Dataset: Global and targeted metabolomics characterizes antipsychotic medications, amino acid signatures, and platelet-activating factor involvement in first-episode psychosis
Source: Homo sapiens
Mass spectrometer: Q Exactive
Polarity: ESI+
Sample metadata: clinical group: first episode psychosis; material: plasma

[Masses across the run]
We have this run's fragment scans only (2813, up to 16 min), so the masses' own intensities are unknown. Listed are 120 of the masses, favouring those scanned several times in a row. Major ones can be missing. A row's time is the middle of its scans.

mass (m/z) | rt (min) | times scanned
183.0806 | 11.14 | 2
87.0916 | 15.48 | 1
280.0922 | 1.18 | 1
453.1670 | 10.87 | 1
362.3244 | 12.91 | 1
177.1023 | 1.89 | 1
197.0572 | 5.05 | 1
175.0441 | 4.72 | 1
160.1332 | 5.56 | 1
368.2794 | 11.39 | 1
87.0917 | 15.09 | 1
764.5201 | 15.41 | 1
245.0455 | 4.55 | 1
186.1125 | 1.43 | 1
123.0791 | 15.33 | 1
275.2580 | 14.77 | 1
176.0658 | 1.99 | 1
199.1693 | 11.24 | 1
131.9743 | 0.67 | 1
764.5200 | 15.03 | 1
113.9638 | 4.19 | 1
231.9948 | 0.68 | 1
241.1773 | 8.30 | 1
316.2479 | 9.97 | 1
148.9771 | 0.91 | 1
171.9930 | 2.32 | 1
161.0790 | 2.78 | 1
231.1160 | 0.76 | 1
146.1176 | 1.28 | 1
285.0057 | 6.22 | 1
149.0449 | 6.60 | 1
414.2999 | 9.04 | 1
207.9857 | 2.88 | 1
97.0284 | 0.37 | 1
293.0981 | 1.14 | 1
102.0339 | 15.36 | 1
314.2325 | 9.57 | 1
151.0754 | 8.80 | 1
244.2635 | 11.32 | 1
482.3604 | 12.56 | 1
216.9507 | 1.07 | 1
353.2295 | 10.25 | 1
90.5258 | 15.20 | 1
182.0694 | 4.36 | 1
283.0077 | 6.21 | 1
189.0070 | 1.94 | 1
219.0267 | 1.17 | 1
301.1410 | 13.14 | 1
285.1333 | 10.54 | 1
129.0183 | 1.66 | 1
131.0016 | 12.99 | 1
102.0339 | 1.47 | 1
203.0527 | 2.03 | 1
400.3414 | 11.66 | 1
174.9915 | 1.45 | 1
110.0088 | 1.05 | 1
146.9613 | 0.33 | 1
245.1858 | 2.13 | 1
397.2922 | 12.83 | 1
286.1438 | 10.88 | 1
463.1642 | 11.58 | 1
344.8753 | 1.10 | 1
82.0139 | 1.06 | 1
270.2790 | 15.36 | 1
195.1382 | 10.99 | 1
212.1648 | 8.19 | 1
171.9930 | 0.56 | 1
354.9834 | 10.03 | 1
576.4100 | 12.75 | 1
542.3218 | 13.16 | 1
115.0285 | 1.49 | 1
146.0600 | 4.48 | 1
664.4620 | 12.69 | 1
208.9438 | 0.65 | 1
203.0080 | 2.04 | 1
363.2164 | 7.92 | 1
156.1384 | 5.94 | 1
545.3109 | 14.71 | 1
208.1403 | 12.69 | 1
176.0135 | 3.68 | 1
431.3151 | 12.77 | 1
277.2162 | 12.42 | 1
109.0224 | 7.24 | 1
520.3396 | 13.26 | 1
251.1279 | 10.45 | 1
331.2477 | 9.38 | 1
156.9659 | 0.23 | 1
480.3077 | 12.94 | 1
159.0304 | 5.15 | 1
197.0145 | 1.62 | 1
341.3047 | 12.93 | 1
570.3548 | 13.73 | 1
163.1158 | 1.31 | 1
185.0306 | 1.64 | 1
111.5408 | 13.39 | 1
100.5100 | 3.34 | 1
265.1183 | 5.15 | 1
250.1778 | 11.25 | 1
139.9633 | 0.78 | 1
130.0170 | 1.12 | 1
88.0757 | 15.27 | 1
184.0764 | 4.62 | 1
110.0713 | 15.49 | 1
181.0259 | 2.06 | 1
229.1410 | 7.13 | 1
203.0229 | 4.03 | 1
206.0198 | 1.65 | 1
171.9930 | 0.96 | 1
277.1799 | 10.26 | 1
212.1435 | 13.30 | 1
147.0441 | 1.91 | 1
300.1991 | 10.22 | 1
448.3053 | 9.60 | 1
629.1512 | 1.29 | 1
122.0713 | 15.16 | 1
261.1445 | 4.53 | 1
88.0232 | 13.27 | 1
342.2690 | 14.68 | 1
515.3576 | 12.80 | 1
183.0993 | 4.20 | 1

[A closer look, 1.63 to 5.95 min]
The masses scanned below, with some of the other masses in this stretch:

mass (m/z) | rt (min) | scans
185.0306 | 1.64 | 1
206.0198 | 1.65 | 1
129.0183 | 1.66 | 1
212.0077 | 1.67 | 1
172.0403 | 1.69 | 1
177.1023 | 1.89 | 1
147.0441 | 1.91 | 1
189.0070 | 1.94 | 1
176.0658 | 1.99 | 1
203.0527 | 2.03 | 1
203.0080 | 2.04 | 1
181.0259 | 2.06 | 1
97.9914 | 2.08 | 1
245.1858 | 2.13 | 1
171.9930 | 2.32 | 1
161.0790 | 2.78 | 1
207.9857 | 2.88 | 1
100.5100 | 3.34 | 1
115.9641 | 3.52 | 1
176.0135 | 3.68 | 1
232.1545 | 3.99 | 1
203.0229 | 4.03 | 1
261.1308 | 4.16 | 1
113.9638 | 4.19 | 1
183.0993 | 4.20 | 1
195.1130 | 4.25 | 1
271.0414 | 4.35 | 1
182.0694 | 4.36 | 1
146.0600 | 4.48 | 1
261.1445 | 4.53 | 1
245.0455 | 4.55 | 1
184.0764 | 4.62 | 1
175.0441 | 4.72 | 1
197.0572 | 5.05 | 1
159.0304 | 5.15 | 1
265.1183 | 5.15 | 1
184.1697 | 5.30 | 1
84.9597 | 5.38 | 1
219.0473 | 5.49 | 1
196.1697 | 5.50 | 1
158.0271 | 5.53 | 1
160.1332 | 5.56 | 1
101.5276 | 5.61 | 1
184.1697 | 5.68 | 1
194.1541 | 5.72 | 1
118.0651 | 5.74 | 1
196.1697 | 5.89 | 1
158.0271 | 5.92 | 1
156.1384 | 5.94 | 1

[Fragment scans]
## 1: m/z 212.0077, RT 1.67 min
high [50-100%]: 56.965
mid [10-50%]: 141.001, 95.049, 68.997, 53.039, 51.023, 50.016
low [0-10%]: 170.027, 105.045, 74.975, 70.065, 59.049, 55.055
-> No formula scored well. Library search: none.

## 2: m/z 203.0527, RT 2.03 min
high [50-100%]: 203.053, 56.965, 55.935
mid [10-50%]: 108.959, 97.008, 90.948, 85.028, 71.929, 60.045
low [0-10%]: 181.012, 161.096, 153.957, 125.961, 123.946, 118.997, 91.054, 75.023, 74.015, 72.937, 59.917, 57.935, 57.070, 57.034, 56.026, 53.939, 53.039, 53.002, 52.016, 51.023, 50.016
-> Fragments with one fitting formula: 60.045 C2H6NO+. No formula scored well. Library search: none.

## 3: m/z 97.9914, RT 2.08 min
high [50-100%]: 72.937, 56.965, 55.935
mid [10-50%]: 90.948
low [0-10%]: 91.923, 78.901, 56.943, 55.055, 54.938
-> Likely inorganic or metal-containing ion. (p = 0.80)

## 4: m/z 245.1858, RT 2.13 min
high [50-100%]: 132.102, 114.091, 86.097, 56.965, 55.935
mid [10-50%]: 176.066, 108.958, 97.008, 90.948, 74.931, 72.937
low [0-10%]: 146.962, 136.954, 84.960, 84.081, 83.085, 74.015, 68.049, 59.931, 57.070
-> Fragments with one fitting formula: 132.102 C6H14NO2+, 114.091 C6H12NO+, 86.097 C5H12N+, 84.081 C5H10N+, 68.049 C4H6N+, 57.070 C4H9+. Possible markers: 86.097 (leucine or isoleucine immonium). No formula scored well. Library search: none.

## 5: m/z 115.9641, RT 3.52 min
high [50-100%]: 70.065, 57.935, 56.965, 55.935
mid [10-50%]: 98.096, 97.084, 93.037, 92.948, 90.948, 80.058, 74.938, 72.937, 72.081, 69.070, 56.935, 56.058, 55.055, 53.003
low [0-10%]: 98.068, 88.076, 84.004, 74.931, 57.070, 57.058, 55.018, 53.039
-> No formula scored well. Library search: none.

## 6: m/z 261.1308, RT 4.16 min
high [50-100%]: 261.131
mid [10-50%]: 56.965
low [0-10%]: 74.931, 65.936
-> The ion is C10H22NaO6+. This ion alone may not settle the call.

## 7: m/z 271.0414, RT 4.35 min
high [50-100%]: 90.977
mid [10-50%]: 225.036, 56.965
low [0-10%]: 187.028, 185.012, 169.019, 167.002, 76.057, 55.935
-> Likely inorganic or metal-containing ion. (p = 0.80)

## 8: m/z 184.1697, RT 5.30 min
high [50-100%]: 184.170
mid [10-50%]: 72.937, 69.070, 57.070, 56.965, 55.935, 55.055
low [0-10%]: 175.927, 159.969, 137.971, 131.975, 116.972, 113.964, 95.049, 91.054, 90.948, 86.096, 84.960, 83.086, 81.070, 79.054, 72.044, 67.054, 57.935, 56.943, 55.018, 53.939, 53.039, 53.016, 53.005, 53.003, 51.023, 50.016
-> The ion is C11H22NO+. (p = 0.98).
Peaks:
  51.023 C4H3+
  53.003 C3HO+
  53.039 C4H5+ loss of C7H17NO
  55.018 C3H3O+ loss of C8H19N
  55.055 C4H7+ loss of C7H15NO
  57.070 C4H9+ loss of C7H13NO
  67.054 C5H7+ loss of C6H15NO
  69.070 C5H9+ loss of C6H13NO
  72.044 C3H6NO+ loss of C8H16
  79.054 C6H7+
  81.070 C6H9+ loss of C5H13NO
  83.086 C6H11+ loss of C5H11NO
  86.096 C5H12N+ loss of C6H10O
  91.054 C7H7+
  95.049 C6H7O+
  184.170 C11H22NO+ (precursor)

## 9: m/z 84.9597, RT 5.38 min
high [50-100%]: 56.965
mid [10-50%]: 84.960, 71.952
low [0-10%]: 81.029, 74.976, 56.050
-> Likely inorganic or metal-containing ion. (p = 0.80)

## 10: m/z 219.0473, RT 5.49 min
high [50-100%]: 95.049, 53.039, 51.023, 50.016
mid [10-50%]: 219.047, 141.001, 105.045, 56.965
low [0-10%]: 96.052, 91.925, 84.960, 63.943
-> The ion is C12H11O2S+. (p = 1.00).
Peaks:
  50.016 C4H2+•
  51.023 C4H3+ loss of C8H8O2S
  53.039 C4H5+ loss of C8H6O2S
  95.049 C6H7O+ loss of C6H4OS
  141.001 C6H5O2S+ loss of C6H6
  219.047 C12H11O2S+ (precursor)

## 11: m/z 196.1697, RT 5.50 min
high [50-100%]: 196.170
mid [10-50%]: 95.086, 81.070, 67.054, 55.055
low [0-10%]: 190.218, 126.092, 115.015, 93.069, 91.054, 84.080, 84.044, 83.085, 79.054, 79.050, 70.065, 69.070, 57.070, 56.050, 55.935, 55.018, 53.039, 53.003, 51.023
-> Ion C12H22NO+, likely [M+H]+ of C12H21NO; structure open. (p = 0.74).
Peaks:
  51.023 C4H3+ loss of C8H19NO
  53.003 C3HO+ loss of C9H21N
  53.039 C4H5+ loss of C8H17NO
  55.018 C3H3O+ loss of C9H19N
  55.055 C4H7+ loss of C8H15NO
  56.050 C3H6N+ loss of C9H16O
  57.070 C4H9+ loss of C8H13NO
  67.054 C5H7+ loss of C7H15NO
  69.070 C5H9+ loss of C7H13NO
  70.065 C4H8N+ loss of C8H14O
  79.054 C6H7+ loss of C6H15NO
  81.070 C6H9+ loss of C6H13NO
  83.085 C6H11+ loss of C6H11NO
  84.044 C4H6NO+ loss of C8H16
  84.080 C5H10N+ loss of C7H12O
  91.054 C7H7+
  93.069 C7H9+ loss of C5H13NO
  95.086 C7H11+ loss of C5H11NO
  126.092 C7H12NO+ loss of C5H10
  196.170 C12H22NO+ (precursor)
Ranked candidates for C12H21NO [M+H]+:
  5-[(E)-oct-1-enyl]pyrrolidin-2-one, CCCCCCC=CC1CCC(=O)N1 0.16
  not listed 0.84

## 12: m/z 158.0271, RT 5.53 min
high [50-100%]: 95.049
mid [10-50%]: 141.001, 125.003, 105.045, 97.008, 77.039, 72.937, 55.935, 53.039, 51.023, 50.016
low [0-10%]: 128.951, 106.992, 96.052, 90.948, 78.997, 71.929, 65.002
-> The ion is C6H8NO2S+. (p = 1.00).
Peaks:
  50.016 C4H2+•
  51.023 C4H3+ loss of C2H5NO2S
  53.039 C4H5+ loss of C2H3NO2S
  77.039 C6H5+ loss of H3NO2S
  95.049 C6H7O+ loss of HNOS
  141.001 C6H5O2S+ loss of NH3

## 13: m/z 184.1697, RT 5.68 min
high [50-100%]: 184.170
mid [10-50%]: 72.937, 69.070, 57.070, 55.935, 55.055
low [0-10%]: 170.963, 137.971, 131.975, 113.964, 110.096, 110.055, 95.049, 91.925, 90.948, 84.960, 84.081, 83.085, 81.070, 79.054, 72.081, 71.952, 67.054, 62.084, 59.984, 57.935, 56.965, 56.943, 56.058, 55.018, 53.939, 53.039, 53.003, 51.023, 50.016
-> The ion is C11H22NO+. (p = 0.98).
Peaks:
  51.023 C4H3+
  53.003 C3HO+
  53.039 C4H5+ loss of C7H17NO
  55.018 C3H3O+ loss of C8H19N
  55.055 C4H7+ loss of C7H15NO
  57.070 C4H9+ loss of C7H13NO
  67.054 C5H7+ loss of C6H15NO
  69.070 C5H9+ loss of C6H13NO
  72.081 C4H10N+ loss of C7H12O
  79.054 C6H7+
  81.070 C6H9+ loss of C5H13NO
  83.085 C6H11+ loss of C5H11NO
  84.081 C5H10N+ loss of C6H12O
  95.049 C6H7O+
  110.096 C7H12N+ loss of C4H10O
  184.170 C11H22NO+ (precursor)

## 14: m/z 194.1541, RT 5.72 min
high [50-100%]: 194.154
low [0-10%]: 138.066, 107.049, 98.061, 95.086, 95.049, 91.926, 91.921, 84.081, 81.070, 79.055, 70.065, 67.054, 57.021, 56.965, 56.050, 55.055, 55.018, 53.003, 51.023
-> The ion is C12H20NO+. (p = 0.97).
Peaks:
  51.023 C4H3+ loss of C8H17NO
  53.003 C3HO+ loss of C9H19N
  55.018 C3H3O+ loss of C9H17N
  55.055 C4H7+ loss of C8H13NO
  56.050 C3H6N+ loss of C9H14O
  67.054 C5H7+ loss of C7H13NO
  70.065 C4H8N+ loss of C8H12O
  79.055 C6H7+ loss of C6H13NO
  81.070 C6H9+ loss of C6H11NO
  84.081 C5H10N+ loss of C7H10O
  95.049 C6H7O+ loss of C6H13N
  95.086 C7H11+ loss of C5H9NO
  98.061 C5H8NO+ loss of C7H12
  107.049 C7H7O+ loss of C5H13N
  194.154 C12H20NO+ (precursor)

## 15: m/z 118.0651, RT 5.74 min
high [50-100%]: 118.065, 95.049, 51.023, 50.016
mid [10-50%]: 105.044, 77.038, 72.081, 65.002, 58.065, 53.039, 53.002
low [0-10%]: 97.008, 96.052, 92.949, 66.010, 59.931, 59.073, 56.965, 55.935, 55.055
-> The ion is C8H8N+. (p = 0.99).
Peaks:
  50.016 C4H2+•
  51.023 C4H3+ loss of C4H5N
  53.039 C4H5+ loss of C4H3N
  77.038 C6H5+ loss of C2H3N
  118.065 C8H8N+ (precursor)

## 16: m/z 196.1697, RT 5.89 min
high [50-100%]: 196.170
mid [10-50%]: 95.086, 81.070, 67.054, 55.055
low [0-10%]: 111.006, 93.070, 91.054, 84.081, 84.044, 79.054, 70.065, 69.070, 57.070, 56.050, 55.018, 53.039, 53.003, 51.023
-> Ion C12H22NO+, likely [M+H]+ of C12H21NO; structure open. (p = 0.75).
Peaks:
  51.023 C4H3+ loss of C8H19NO
  53.003 C3HO+ loss of C9H21N
  53.039 C4H5+ loss of C8H17NO
  55.018 C3H3O+ loss of C9H19N
  55.055 C4H7+ loss of C8H15NO
  56.050 C3H6N+ loss of C9H16O
  57.070 C4H9+ loss of C8H13NO
  67.054 C5H7+ loss of C7H15NO
  69.070 C5H9+ loss of C7H13NO
  70.065 C4H8N+ loss of C8H14O
  79.054 C6H7+ loss of C6H15NO
  81.070 C6H9+ loss of C6H13NO
  84.044 C4H6NO+ loss of C8H16
  84.081 C5H10N+ loss of C7H12O
  91.054 C7H7+
  93.070 C7H9+ loss of C5H13NO
  95.086 C7H11+ loss of C5H11NO
  196.170 C12H22NO+ (precursor)
Ranked candidates for C12H21NO [M+H]+:
  5-[(E)-oct-1-enyl]pyrrolidin-2-one, CCCCCCC=CC1CCC(=O)N1 0.17
  not listed 0.83

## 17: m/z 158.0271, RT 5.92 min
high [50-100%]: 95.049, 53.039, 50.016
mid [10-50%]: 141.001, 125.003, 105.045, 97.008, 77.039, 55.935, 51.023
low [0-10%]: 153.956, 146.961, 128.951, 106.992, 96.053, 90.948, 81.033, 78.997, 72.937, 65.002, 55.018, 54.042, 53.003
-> The ion is C6H8NO2S+. (p = 1.00).
Peaks:
  50.016 C4H2+•
  51.023 C4H3+ loss of C2H5NO2S
  53.039 C4H5+ loss of C2H3NO2S
  65.002 C4HO+ loss of C2H7NOS
  77.039 C6H5+ loss of H3NO2S
  95.049 C6H7O+ loss of HNOS
  141.001 C6H5O2S+ loss of NH3

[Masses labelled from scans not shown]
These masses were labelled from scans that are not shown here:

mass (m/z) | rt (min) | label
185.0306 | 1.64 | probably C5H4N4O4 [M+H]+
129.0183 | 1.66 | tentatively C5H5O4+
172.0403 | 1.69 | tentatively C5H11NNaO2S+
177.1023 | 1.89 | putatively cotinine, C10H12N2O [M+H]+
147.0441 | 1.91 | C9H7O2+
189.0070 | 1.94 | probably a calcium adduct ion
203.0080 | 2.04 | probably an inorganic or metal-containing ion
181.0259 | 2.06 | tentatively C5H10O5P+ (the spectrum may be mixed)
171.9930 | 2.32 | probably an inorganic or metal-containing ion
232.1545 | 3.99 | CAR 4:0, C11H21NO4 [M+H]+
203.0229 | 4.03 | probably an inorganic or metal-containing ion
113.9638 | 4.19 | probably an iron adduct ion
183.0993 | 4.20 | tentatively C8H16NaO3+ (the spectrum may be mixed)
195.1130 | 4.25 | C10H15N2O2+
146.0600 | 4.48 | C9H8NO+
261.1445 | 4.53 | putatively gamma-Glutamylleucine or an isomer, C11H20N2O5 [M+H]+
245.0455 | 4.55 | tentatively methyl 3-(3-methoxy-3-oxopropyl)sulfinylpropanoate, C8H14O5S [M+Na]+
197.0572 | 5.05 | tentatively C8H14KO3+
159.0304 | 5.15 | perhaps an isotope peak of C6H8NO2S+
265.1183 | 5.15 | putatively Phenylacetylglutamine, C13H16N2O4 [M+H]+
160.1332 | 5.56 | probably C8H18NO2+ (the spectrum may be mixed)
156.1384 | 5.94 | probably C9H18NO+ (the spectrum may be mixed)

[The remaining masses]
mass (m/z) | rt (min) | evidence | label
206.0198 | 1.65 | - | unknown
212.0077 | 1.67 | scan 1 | unknown
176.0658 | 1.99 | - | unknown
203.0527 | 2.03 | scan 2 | unknown
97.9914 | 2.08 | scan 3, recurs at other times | probably an inorganic or metal-containing ion (perhaps background, or a peak's tail)
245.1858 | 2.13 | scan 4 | unknown
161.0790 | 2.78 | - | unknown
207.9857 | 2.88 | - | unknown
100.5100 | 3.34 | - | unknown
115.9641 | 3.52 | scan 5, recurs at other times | unknown (perhaps background, or a peak's tail)
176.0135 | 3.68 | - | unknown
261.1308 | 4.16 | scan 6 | probably C10H22NaO6+
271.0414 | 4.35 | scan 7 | probably an inorganic or metal-containing ion
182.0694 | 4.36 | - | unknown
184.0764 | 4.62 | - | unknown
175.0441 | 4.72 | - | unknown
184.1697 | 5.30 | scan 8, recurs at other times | C11H22NO+ (perhaps background, or a peak's tail)
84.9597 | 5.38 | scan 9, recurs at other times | probably an inorganic or metal-containing ion (perhaps background, or a peak's tail)
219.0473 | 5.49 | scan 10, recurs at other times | C12H11O2S+ (perhaps background, or a peak's tail)
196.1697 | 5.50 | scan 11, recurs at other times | probably C12H21NO [M+H]+ (perhaps background, or a peak's tail)
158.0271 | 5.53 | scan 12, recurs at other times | C6H8NO2S+ (perhaps background, or a peak's tail)
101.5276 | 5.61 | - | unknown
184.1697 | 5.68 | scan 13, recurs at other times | C11H22NO+ (perhaps background, or a peak's tail)
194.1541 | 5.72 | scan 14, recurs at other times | C12H20NO+ (perhaps background, or a peak's tail)
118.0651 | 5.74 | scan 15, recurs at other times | C8H8N+ (perhaps background, or a peak's tail)
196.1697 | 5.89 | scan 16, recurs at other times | probably C12H21NO [M+H]+ (perhaps background, or a peak's tail)
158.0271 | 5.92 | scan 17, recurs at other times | C6H8NO2S+ (perhaps background, or a peak's tail)